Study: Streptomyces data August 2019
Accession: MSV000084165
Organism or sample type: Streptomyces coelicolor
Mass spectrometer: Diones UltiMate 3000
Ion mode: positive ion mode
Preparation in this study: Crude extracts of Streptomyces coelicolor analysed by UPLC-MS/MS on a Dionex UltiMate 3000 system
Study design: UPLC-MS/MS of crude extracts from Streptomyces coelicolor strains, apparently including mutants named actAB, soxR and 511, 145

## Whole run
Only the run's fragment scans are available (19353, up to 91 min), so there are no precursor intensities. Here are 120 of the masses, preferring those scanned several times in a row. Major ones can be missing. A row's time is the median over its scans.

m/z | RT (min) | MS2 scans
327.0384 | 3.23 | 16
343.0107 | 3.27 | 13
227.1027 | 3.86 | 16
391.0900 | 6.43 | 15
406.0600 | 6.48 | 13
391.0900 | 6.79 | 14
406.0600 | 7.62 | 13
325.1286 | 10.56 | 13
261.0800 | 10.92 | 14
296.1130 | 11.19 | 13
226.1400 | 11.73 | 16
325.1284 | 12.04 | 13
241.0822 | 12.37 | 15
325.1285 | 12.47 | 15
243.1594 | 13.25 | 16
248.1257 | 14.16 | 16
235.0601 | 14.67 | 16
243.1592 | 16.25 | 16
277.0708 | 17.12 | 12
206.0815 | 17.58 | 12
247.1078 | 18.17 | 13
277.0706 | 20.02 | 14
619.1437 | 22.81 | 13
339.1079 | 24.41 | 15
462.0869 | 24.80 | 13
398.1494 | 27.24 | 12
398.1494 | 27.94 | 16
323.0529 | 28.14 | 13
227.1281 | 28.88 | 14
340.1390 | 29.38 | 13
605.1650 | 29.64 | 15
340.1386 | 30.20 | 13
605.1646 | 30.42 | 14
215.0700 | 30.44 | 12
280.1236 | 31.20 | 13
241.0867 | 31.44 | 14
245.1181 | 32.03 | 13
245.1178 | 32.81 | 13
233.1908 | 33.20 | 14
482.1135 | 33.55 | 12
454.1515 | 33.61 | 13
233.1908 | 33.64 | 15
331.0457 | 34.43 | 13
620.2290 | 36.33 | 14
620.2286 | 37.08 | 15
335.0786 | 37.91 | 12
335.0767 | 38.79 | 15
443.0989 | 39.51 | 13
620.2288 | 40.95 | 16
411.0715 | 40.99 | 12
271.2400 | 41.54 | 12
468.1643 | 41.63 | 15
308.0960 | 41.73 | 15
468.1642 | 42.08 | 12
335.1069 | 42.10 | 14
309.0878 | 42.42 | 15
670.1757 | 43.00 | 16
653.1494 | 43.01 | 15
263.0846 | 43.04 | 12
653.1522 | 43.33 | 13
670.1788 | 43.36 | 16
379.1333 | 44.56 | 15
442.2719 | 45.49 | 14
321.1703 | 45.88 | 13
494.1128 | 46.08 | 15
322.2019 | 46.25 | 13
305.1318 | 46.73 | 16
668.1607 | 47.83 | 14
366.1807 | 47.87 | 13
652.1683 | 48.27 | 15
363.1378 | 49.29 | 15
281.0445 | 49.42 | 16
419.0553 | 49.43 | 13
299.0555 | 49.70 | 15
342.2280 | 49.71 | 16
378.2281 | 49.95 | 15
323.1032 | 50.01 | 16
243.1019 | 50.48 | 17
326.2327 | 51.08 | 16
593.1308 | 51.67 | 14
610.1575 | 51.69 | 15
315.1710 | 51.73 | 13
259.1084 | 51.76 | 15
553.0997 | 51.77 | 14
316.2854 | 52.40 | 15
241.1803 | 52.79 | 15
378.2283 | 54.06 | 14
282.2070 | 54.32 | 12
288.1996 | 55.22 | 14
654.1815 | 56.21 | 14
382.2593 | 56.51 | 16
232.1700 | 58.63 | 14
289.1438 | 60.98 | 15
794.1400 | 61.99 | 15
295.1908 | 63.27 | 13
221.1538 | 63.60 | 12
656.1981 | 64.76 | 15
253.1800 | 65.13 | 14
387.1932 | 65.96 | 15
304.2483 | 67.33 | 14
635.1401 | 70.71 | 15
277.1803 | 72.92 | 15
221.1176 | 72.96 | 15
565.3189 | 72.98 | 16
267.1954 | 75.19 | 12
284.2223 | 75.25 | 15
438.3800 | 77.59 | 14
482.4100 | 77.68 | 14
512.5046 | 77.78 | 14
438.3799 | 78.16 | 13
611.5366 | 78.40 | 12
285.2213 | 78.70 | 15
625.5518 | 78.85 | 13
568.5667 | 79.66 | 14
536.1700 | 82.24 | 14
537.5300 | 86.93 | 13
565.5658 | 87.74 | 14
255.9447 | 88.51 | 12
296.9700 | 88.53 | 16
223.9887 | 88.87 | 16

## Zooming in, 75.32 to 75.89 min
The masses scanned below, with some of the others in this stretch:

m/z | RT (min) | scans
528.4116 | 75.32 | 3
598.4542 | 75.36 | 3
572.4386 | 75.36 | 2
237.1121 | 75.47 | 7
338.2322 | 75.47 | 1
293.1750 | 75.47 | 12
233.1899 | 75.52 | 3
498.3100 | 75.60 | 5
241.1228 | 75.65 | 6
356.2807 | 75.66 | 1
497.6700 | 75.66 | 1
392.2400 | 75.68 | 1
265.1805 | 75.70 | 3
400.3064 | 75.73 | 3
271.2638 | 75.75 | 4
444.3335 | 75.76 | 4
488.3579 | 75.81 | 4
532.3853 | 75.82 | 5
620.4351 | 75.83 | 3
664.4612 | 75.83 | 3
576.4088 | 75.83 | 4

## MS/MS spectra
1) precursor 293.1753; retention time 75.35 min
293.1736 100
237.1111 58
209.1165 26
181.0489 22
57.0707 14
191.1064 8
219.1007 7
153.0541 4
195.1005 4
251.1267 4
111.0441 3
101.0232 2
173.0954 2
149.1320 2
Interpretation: C17H25O4+; most likely C17H24O4 as [M+H]+. No structure assigned. (p = 0.81).
Fragment ions:
  57.0707: C4H9+
  101.0232: C4H5O3+
  111.0441: C6H7O2+
  153.0541: C8H9O3+
  181.0489: C9H9O4+
  191.1064: C12H15O2+
  195.1005: C11H15O3+ loss of C6H10O
  209.1165: C12H17O3+ loss of C5H8O
  219.1007: C13H15O3+ loss of C4H10O
  237.1111: C13H17O4+ loss of C4H8
  251.1267: C14H19O4+ loss of C3H6
  293.1736: C17H25O4+ precursor

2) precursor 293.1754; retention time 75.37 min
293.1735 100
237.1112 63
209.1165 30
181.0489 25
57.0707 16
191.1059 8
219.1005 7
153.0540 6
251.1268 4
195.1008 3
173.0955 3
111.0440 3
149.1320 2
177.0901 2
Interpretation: C17H25O4+; most likely C17H24O4 as [M+H]+. No structure assigned. (p = 0.81).
Fragment ions:
  57.0707: C4H9+
  111.0440: C6H7O2+
  153.0540: C8H9O3+
  173.0955: C12H13O+
  181.0489: C9H9O4+
  191.1059: C12H15O2+
  195.1008: C11H15O3+ loss of C6H10O
  209.1165: C12H17O3+ loss of C5H8O
  219.1005: C13H15O3+ loss of C4H10O
  237.1112: C13H17O4+ loss of C4H8
  251.1268: C14H19O4+ loss of C3H6
  293.1735: C17H25O4+ precursor

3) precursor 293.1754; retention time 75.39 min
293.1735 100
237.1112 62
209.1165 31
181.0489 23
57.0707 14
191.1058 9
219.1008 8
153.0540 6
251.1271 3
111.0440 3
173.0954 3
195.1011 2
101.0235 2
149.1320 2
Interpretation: C17H25O4+; most likely C17H24O4 as [M+H]+. No structure assigned. (p = 0.81).
Fragment ions:
  57.0707: C4H9+
  111.0440: C6H7O2+
  153.0540: C8H9O3+
  173.0954: C12H13O+
  181.0489: C9H9O4+
  191.1058: C12H15O2+
  209.1165: C12H17O3+ loss of C5H8O
  219.1008: C13H15O3+ loss of C4H10O
  237.1112: C13H17O4+ loss of C4H8
  251.1271: C14H19O4+ loss of C3H6
  293.1735: C17H25O4+ precursor

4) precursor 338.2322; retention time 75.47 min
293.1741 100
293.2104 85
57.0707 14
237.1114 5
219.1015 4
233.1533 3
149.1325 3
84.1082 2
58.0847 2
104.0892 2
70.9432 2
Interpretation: The ion is best explained as C19H32NO4+.
Fragment ions:
  57.0707: C4H9+
  237.1114: C13H17O4+
  293.1741: C17H25O4+ loss of C2H7N
  293.2104: C18H29O3+ loss of CH3NO

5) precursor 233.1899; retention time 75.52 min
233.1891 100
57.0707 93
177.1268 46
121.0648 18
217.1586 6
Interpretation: C16H25O+; most likely C16H24O as [M+H]+. No structure assigned. (p = 0.85).
Ranked candidates for C16H24O [M+H]+:
  1-(3,5-ditert-butylphenyl)ethanone, CC(=O)c1cc(C(C)(C)C)cc(C(C)(C)C)c1: 10%
  2,6-ditert-butyl-4-ethenylphenol, C=Cc1cc(C(C)(C)C)c(O)c(C(C)(C)C)c1: 8%
  none of these: 82%
Fragment ions:
  57.0707: C4H9+
  121.0648: C8H9O+
  177.1268: C12H17O+ loss of C4H8
  217.1586: C15H21O+ loss of CH4
  233.1891: C16H25O+ precursor

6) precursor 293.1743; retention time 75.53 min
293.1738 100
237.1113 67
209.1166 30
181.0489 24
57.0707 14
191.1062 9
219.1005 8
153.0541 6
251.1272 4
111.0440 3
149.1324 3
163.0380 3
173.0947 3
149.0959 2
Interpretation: Ion formula C17H25O4+; adduct and structure open. (p = 0.99).
Fragment ions:
  57.0707: C4H9+
  111.0440: C6H7O2+
  149.1324: C11H17+
  153.0541: C8H9O3+
  163.0380: C9H7O3+
  181.0489: C9H9O4+
  191.1062: C12H15O2+
  209.1166: C12H17O3+ loss of C5H8O
  219.1005: C13H15O3+ loss of C4H10O
  237.1113: C13H17O4+ loss of C4H8
  251.1272: C14H19O4+ loss of C3H6
  293.1738: C17H25O4+ precursor

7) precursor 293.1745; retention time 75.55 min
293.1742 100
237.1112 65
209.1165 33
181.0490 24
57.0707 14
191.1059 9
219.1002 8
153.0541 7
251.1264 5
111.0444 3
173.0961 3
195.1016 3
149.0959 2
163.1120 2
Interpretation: C17H25O4+; most likely C17H24O4 as [M+H]+. No structure assigned. (p = 0.82).
Fragment ions:
  57.0707: C4H9+
  111.0444: C6H7O2+
  153.0541: C8H9O3+
  173.0961: C12H13O+
  181.0490: C9H9O4+
  191.1059: C12H15O2+
  195.1016: C11H15O3+ loss of C6H10O
  209.1165: C12H17O3+ loss of C5H8O
  219.1002: C13H15O3+ loss of C4H10O
  237.1112: C13H17O4+ loss of C4H8
  251.1264: C14H19O4+ loss of C3H6
  293.1742: C17H25O4+ precursor

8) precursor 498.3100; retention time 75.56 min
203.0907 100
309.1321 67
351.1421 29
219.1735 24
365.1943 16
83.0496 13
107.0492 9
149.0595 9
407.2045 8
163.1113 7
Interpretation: Tentative composition C26H44NO8+. (p = 0.66).
Ranked candidates for C26H40O8 [M+NH4]+:
  CC(=O)OCC(CO)(COC(C)=O)COC(=O)CCc1cc(C(C)(C)C)c(O)c(C(C)(C)C)c1 (in silico): 11%
  none of these: 89%
Fragment ions:
  83.0496: C5H7O+
  107.0492: C7H7O+
  149.0595: C9H9O2+
  163.1113: C11H15O+
  203.0907: C9H15O5+
  219.1735: C15H23O+
  309.1321: C16H21O6+
  365.1943: C20H29O6+

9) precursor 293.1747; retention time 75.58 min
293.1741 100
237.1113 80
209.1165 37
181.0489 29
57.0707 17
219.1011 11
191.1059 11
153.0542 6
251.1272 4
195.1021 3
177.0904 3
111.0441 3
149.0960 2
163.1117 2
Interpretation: C17H25O4+; most likely C17H24O4 as [M+H]+. No structure assigned. (p = 0.82).
Fragment ions:
  57.0707: C4H9+
  153.0542: C8H9O3+
  177.0904: C11H13O2+
  181.0489: C9H9O4+
  191.1059: C12H15O2+
  195.1021: C11H15O3+ loss of C6H10O
  209.1165: C12H17O3+ loss of C5H8O
  219.1011: C13H15O3+ loss of C4H10O
  237.1113: C13H17O4+ loss of C4H8
  251.1272: C14H19O4+ loss of C3H6
  293.1741: C17H25O4+ precursor

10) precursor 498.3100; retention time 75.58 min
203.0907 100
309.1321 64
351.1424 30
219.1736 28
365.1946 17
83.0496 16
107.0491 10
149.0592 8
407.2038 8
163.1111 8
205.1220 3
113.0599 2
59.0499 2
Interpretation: Tentative composition C26H44NO8+. (p = 0.66).
Ranked candidates for C26H40O8 [M+NH4]+:
  CC(=O)OCC(CO)(COC(C)=O)COC(=O)CCc1cc(C(C)(C)C)c(O)c(C(C)(C)C)c1 (in silico): 11%
  none of these: 89%
Fragment ions:
  83.0496: C5H7O+
  107.0491: C7H7O+
  149.0592: C9H9O2+
  163.1111: C11H15O+
  203.0907: C9H15O5+
  219.1736: C15H23O+
  309.1321: C16H21O6+
  365.1946: C20H29O6+

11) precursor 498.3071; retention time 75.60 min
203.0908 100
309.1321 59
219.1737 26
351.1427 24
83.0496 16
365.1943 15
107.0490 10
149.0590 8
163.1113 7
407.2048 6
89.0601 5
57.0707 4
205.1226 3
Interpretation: Tentative composition C26H44NO8+. (p = 0.66).
Ranked candidates for C26H40O8 [M+NH4]+:
  CC(=O)OCC(CO)(COC(C)=O)COC(=O)CCc1cc(C(C)(C)C)c(O)c(C(C)(C)C)c1 (in silico): 11%
  none of these: 89%
Fragment ions:
  83.0496: C5H7O+
  89.0601: C4H9O2+
  107.0490: C7H7O+
  149.0590: C9H9O2+
  163.1113: C11H15O+
  203.0908: C9H15O5+
  219.1737: C15H23O+
  309.1321: C16H21O6+
  365.1943: C20H29O6+

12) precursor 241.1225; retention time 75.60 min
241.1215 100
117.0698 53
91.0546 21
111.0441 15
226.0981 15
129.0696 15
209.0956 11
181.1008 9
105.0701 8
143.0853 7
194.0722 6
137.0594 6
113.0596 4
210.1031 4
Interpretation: Ion formula C16H17O2+; adduct and structure open. (p = 1.00).
Fragment ions:
  91.0546: C7H7+
  105.0701: C8H9+
  111.0441: C6H7O2+
  113.0596: C6H9O2+
  117.0698: C9H9+
  129.0696: C10H9+
  137.0594: C8H9O2+
  143.0853: C11H11+ loss of C5H6O2
  181.1008: C14H13+ loss of C2H4O2
  194.0722: C14H10O+•
  209.0956: C15H13O+ loss of CH4O
  226.0981: C15H14O2+•
  241.1215: C16H17O2+ precursor

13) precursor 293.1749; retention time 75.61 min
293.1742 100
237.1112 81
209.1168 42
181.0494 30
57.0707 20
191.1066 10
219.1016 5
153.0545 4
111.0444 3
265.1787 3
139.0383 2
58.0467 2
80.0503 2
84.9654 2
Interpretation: C17H25O4+; most likely C17H24O4 as [M+H]+. No structure assigned. A better scan would help confirm this. (p = 0.78).
Fragment ions:
  57.0707: C4H9+
  111.0444: C6H7O2+
  153.0545: C8H9O3+
  181.0494: C9H9O4+
  191.1066: C12H15O2+
  209.1168: C12H17O3+ loss of C5H8O
  219.1016: C13H15O3+ loss of C4H10O
  237.1112: C13H17O4+ loss of C4H8
  293.1742: C17H25O4+ precursor

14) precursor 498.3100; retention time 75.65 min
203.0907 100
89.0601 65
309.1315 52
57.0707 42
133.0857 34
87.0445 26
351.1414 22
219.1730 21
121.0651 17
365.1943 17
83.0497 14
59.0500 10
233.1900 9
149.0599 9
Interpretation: Fragments with one fitting formula: 121.0651 C8H9O+, 89.0601 C4H9O2+, 87.0445 C4H7O2+, 83.0497 C5H7O+, 59.0500 C3H7O+. Tentative formulas, best first: C23H50NO6P2+ 0.12.

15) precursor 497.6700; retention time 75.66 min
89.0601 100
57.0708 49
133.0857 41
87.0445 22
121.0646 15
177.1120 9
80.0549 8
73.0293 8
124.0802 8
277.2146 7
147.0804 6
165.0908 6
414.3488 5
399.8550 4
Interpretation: Fragments with one fitting formula: 89.0601 C4H9O2+, 87.0445 C4H7O2+.

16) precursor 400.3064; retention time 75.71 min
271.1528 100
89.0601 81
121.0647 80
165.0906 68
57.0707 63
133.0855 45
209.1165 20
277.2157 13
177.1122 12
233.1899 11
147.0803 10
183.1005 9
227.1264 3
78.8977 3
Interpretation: Likely Triton X-45(n=4), CC(C)(C)CC(C)(C)c1ccc(OCCOCCOCCOCCO)cc1 (C22H38O5, [M+NH4]+). (p = 0.79). Likely class: Benzene and substituted derivatives.
Ranked candidates for C22H38O5 [M+NH4]+:
  Triton X-45(n=4), CC(C)(C)CC(C)(C)c1ccc(OCCOCCOCCOCCO)cc1: 79%
  none of these: 21%
Fragment ions:
  57.0707: C4H9+ (piece *C(C)(C)C)
  121.0647: C8H9O+
  147.0803: C10H11O+
  165.0906: C10H13O2+
  183.1005: C10H15O3+
  209.1165: C12H17O3+
  271.1528: C14H23O5+ (piece *c1ccc(OCCOCCOCCOCCO)cc1)

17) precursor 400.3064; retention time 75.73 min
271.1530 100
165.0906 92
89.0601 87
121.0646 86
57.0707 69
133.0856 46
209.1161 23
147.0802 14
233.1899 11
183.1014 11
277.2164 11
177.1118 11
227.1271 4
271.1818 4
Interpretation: Likely Triton X-45(n=4), CC(C)(C)CC(C)(C)c1ccc(OCCOCCOCCOCCO)cc1 (C22H38O5, [M+NH4]+). (p = 0.79). Likely class: Benzene and substituted derivatives.
Ranked candidates for C22H38O5 [M+NH4]+:
  Triton X-45(n=4), CC(C)(C)CC(C)(C)c1ccc(OCCOCCOCCOCCO)cc1: 79%
  none of these: 21%
Fragment ions:
  57.0707: C4H9+ (piece *C(C)(C)C)
  121.0646: C8H9O+
  147.0802: C10H11O+
  165.0906: C10H13O2+
  183.1014: C10H15O3+
  209.1161: C12H17O3+
  227.1271: C12H19O4+
  271.1530: C14H23O5+ (piece *c1ccc(OCCOCCOCCOCCO)cc1)

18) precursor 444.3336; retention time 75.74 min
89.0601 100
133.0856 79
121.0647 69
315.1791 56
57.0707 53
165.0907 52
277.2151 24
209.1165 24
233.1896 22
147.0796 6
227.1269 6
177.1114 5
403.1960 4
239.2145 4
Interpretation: Likely CC(C)(C)CC(C)(C)c1ccc(OCCOCCOCCOCCOCCO)cc1 (C24H42O6, [M+NH4]+). (p = 0.76). Likely class: Benzene and substituted derivatives.
Ranked candidates for C24H42O6 [M+NH4]+:
  CC(C)(C)CC(C)(C)c1ccc(OCCOCCOCCOCCOCCO)cc1: 76%
  none of these: 24%
Fragment ions:
  57.0707: C4H9+ (piece *C(C)(C)C)
  121.0647: C8H9O+
  147.0796: C10H11O+
  165.0907: C10H13O2+
  209.1165: C12H17O3+
  227.1269: C12H19O4+
  233.1896: C16H25O+ (piece *CCOc1ccc(C(C)(C)CC(C)(C)C)cc1)
  315.1791: C16H27O6+ (piece *c1ccc(OCCOCCOCCOCCOCCO)cc1)

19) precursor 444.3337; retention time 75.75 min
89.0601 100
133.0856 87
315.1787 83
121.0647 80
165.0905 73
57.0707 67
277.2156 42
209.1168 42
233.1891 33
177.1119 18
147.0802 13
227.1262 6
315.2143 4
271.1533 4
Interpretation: Likely CC(C)(C)CC(C)(C)c1ccc(OCCOCCOCCOCCOCCO)cc1 (C24H42O6, [M+NH4]+). (p = 0.76). Likely class: Benzene and substituted derivatives.
Ranked candidates for C24H42O6 [M+NH4]+:
  CC(C)(C)CC(C)(C)c1ccc(OCCOCCOCCOCCOCCO)cc1: 76%
  none of these: 24%
Fragment ions:
  57.0707: C4H9+ (piece *C(C)(C)C)
  121.0647: C8H9O+
  147.0802: C10H11O+
  165.0905: C10H13O2+
  209.1168: C12H17O3+
  227.1262: C12H19O4+
  233.1891: C16H25O+ (piece *CCOc1ccc(C(C)(C)CC(C)(C)C)cc1)
  315.1787: C16H27O6+ (piece *c1ccc(OCCOCCOCCOCCOCCO)cc1)

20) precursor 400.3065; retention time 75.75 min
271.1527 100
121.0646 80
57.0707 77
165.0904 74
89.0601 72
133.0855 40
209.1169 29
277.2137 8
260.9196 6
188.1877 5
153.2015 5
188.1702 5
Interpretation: Likely Triton X-45(n=4), CC(C)(C)CC(C)(C)c1ccc(OCCOCCOCCOCCO)cc1 (C22H38O5, [M+NH4]+). (p = 0.79). Likely class: Benzene and substituted derivatives.
Ranked candidates for C22H38O5 [M+NH4]+:
  Triton X-45(n=4), CC(C)(C)CC(C)(C)c1ccc(OCCOCCOCCOCCO)cc1: 79%
  none of these: 21%
Fragment ions:
  57.0707: C4H9+ (piece *C(C)(C)C)
  121.0646: C8H9O+
  165.0904: C10H13O2+
  209.1169: C12H17O3+
  271.1527: C14H23O5+ (piece *c1ccc(OCCOCCOCCOCCO)cc1)

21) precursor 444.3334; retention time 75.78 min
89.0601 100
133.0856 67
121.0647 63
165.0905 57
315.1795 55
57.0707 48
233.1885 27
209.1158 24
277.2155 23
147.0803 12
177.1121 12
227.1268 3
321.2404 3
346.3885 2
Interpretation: Likely CC(C)(C)CC(C)(C)c1ccc(OCCOCCOCCOCCOCCO)cc1 (C24H42O6, [M+NH4]+). (p = 0.76). Likely class: Benzene and substituted derivatives.
Ranked candidates for C24H42O6 [M+NH4]+:
  CC(C)(C)CC(C)(C)c1ccc(OCCOCCOCCOCCOCCO)cc1: 76%
  none of these: 24%
Fragment ions:
  57.0707: C4H9+ (piece *C(C)(C)C)
  121.0647: C8H9O+
  147.0803: C10H11O+
  165.0905: C10H13O2+
  209.1158: C12H17O3+
  233.1885: C16H25O+ (piece *CCOc1ccc(C(C)(C)CC(C)(C)C)cc1)
  315.1795: C16H27O6+ (piece *c1ccc(OCCOCCOCCOCCOCCO)cc1)

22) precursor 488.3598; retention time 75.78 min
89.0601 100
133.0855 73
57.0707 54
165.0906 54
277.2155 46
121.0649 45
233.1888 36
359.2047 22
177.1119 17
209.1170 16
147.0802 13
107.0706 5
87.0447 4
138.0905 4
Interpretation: Likely CC(C)(C)CC(C)(C)c1ccc(OCCOCCOCCOCCOCCOCCO)cc1 (C26H46O7, [M+NH4]+). (p = 0.77). Likely class: Benzene and substituted derivatives.
Ranked candidates for C26H46O7 [M+NH4]+:
  CC(C)(C)CC(C)(C)c1ccc(OCCOCCOCCOCCOCCOCCO)cc1: 77%
  none of these: 23%
Fragment ions:
  57.0707: C4H9+ (piece *C(C)(C)C)
  87.0447: C4H7O2+
  107.0706: C4H11O3+ (piece *OCCOCCO)
  121.0649: C8H9O+
  147.0802: C10H11O+
  165.0906: C10H13O2+
  209.1170: C12H17O3+
  233.1888: C16H25O+ (piece *CCOc1ccc(C(C)(C)CC(C)(C)C)cc1)
  359.2047: C18H31O7+ (piece *c1ccc(OCCOCCOCCOCCOCCOCCO)cc1)

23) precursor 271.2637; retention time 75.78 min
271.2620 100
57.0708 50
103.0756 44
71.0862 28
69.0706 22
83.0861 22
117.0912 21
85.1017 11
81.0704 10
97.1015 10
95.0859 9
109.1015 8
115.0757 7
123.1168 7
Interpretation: C17H35O2+; most likely C17H34O2 as [M+H]+. No structure assigned. (p = 0.95). Likely class: Fatty Acyls.
Ranked candidates for C17H34O2 [M+H]+:
  Methyl hexadecanoate, CCCCCCCCCCCCCCCC(=O)OC: 37%
  none of these: 63%
Fragment ions:
  69.0706: C5H9+
  71.0862: C5H11+
  81.0704: C6H9+
  83.0861: C6H11+
  85.1017: C6H13+
  95.0859: C7H11+
  97.1015: C7H13+
  103.0756: C5H11O2+
  109.1015: C8H13+
  115.0757: C6H11O2+
  117.0912: C6H13O2+
  123.1168: C9H15+
  271.2620: C17H35O2+ precursor

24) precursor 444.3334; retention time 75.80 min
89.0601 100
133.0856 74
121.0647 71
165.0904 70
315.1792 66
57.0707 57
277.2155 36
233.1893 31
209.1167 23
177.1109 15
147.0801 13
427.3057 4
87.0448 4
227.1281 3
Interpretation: Likely CC(C)(C)CC(C)(C)c1ccc(OCCOCCOCCOCCOCCO)cc1 (C24H42O6, [M+NH4]+). (p = 0.77). Likely class: Benzene and substituted derivatives.
Ranked candidates for C24H42O6 [M+NH4]+:
  CC(C)(C)CC(C)(C)c1ccc(OCCOCCOCCOCCOCCO)cc1: 77%
  none of these: 23%
Fragment ions:
  57.0707: C4H9+ (piece *C(C)(C)C)
  121.0647: C8H9O+
  147.0801: C10H11O+
  165.0904: C10H13O2+
  209.1167: C12H17O3+
  233.1893: C16H25O+ (piece *CCOc1ccc(C(C)(C)CC(C)(C)C)cc1)
  315.1792: C16H27O6+ (piece *c1ccc(OCCOCCOCCOCCOCCO)cc1)

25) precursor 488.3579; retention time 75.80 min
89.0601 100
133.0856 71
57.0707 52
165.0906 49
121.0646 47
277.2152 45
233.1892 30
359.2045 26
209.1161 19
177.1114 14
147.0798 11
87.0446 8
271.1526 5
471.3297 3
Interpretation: Likely CC(C)(C)CC(C)(C)c1ccc(OCCOCCOCCOCCOCCOCCO)cc1 (C26H46O7, [M+NH4]+). (p = 0.78). Likely class: Benzene and substituted derivatives.
Ranked candidates for C26H46O7 [M+NH4]+:
  CC(C)(C)CC(C)(C)c1ccc(OCCOCCOCCOCCOCCOCCO)cc1: 78%
  none of these: 22%
Fragment ions:
  57.0707: C4H9+ (piece *C(C)(C)C)
  87.0446: C4H7O2+
  121.0646: C8H9O+
  147.0798: C10H11O+
  165.0906: C10H13O2+
  209.1161: C12H17O3+
  233.1892: C16H25O+ (piece *CCOc1ccc(C(C)(C)CC(C)(C)C)cc1)
  271.1526: C14H23O5+
  359.2045: C18H31O7+ (piece *c1ccc(OCCOCCOCCOCCOCCOCCO)cc1)

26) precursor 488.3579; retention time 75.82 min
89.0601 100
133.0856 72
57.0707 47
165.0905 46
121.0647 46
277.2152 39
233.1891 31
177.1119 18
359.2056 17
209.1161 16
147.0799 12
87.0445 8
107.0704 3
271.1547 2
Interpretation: Likely CC(C)(C)CC(C)(C)c1ccc(OCCOCCOCCOCCOCCOCCO)cc1 (C26H46O7, [M+NH4]+). (p = 0.77). Likely class: Benzene and substituted derivatives.
Ranked candidates for C26H46O7 [M+NH4]+:
  CC(C)(C)CC(C)(C)c1ccc(OCCOCCOCCOCCOCCOCCO)cc1: 77%
  none of these: 23%
Fragment ions:
  57.0707: C4H9+ (piece *C(C)(C)C)
  87.0445: C4H7O2+
  121.0647: C8H9O+
  147.0799: C10H11O+
  165.0905: C10H13O2+
  209.1161: C12H17O3+
  233.1891: C16H25O+ (piece *CCOc1ccc(C(C)(C)CC(C)(C)C)cc1)
  359.2056: C18H31O7+ (piece *c1ccc(OCCOCCOCCOCCOCCOCCO)cc1)

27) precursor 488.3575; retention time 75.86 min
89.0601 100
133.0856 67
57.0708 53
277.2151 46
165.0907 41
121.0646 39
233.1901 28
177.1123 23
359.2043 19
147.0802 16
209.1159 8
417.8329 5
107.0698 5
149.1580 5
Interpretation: Likely CC(C)(C)CC(C)(C)c1ccc(OCCOCCOCCOCCOCCOCCO)cc1 (C26H46O7, [M+NH4]+). (p = 0.77). Likely class: Benzene and substituted derivatives.
Ranked candidates for C26H46O7 [M+NH4]+:
  CC(C)(C)CC(C)(C)c1ccc(OCCOCCOCCOCCOCCOCCO)cc1: 77%
  none of these: 23%
Fragment ions:
  57.0708: C4H9+ (piece *C(C)(C)C)
  107.0698: C4H11O3+ (piece *OCCOCCO)
  121.0646: C8H9O+
  147.0802: C10H11O+
  165.0907: C10H13O2+
  209.1159: C12H17O3+
  233.1901: C16H25O+ (piece *CCOc1ccc(C(C)(C)CC(C)(C)C)cc1)
  359.2043: C18H31O7+ (piece *c1ccc(OCCOCCOCCOCCOCCOCCO)cc1)

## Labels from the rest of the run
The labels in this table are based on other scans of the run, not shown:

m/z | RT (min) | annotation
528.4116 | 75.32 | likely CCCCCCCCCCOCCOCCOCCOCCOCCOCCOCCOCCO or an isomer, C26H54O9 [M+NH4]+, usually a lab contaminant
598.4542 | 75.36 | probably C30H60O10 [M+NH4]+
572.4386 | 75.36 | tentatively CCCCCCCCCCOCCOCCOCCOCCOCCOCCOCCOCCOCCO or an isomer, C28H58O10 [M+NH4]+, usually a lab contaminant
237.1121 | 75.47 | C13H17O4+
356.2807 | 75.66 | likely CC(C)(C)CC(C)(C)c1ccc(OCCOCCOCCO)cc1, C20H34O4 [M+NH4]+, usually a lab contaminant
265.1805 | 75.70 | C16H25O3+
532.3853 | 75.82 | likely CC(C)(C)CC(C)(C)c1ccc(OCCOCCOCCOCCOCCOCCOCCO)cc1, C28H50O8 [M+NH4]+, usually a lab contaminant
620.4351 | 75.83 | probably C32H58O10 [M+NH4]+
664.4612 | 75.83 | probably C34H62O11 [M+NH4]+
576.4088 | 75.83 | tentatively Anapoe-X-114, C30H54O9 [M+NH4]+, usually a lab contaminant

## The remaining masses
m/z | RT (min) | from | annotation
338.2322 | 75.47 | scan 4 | C19H32NO4+
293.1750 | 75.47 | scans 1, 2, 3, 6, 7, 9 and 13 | probably C17H24O4 [M+H]+
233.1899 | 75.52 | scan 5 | probably C16H24O [M+H]+
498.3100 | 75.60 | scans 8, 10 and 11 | tentatively C26H44NO8+
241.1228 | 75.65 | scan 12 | C16H17O2+
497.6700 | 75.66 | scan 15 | not assigned
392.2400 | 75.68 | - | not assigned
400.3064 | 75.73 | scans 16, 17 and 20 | likely Triton X-45(n=4), C22H38O5 [M+NH4]+, usually a lab contaminant
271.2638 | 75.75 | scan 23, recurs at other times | probably C17H34O2 [M+H]+ (perhaps background, or a peak's tail)
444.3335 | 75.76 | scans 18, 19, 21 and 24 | likely CC(C)(C)CC(C)(C)c1ccc(OCCOCCOCCOCCOCCO)cc1, C24H42O6 [M+NH4]+, usually a lab contaminant
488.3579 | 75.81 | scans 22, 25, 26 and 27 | likely CC(C)(C)CC(C)(C)c1ccc(OCCOCCOCCOCCOCCOCCO)cc1, C26H46O7 [M+NH4]+, usually a lab contaminant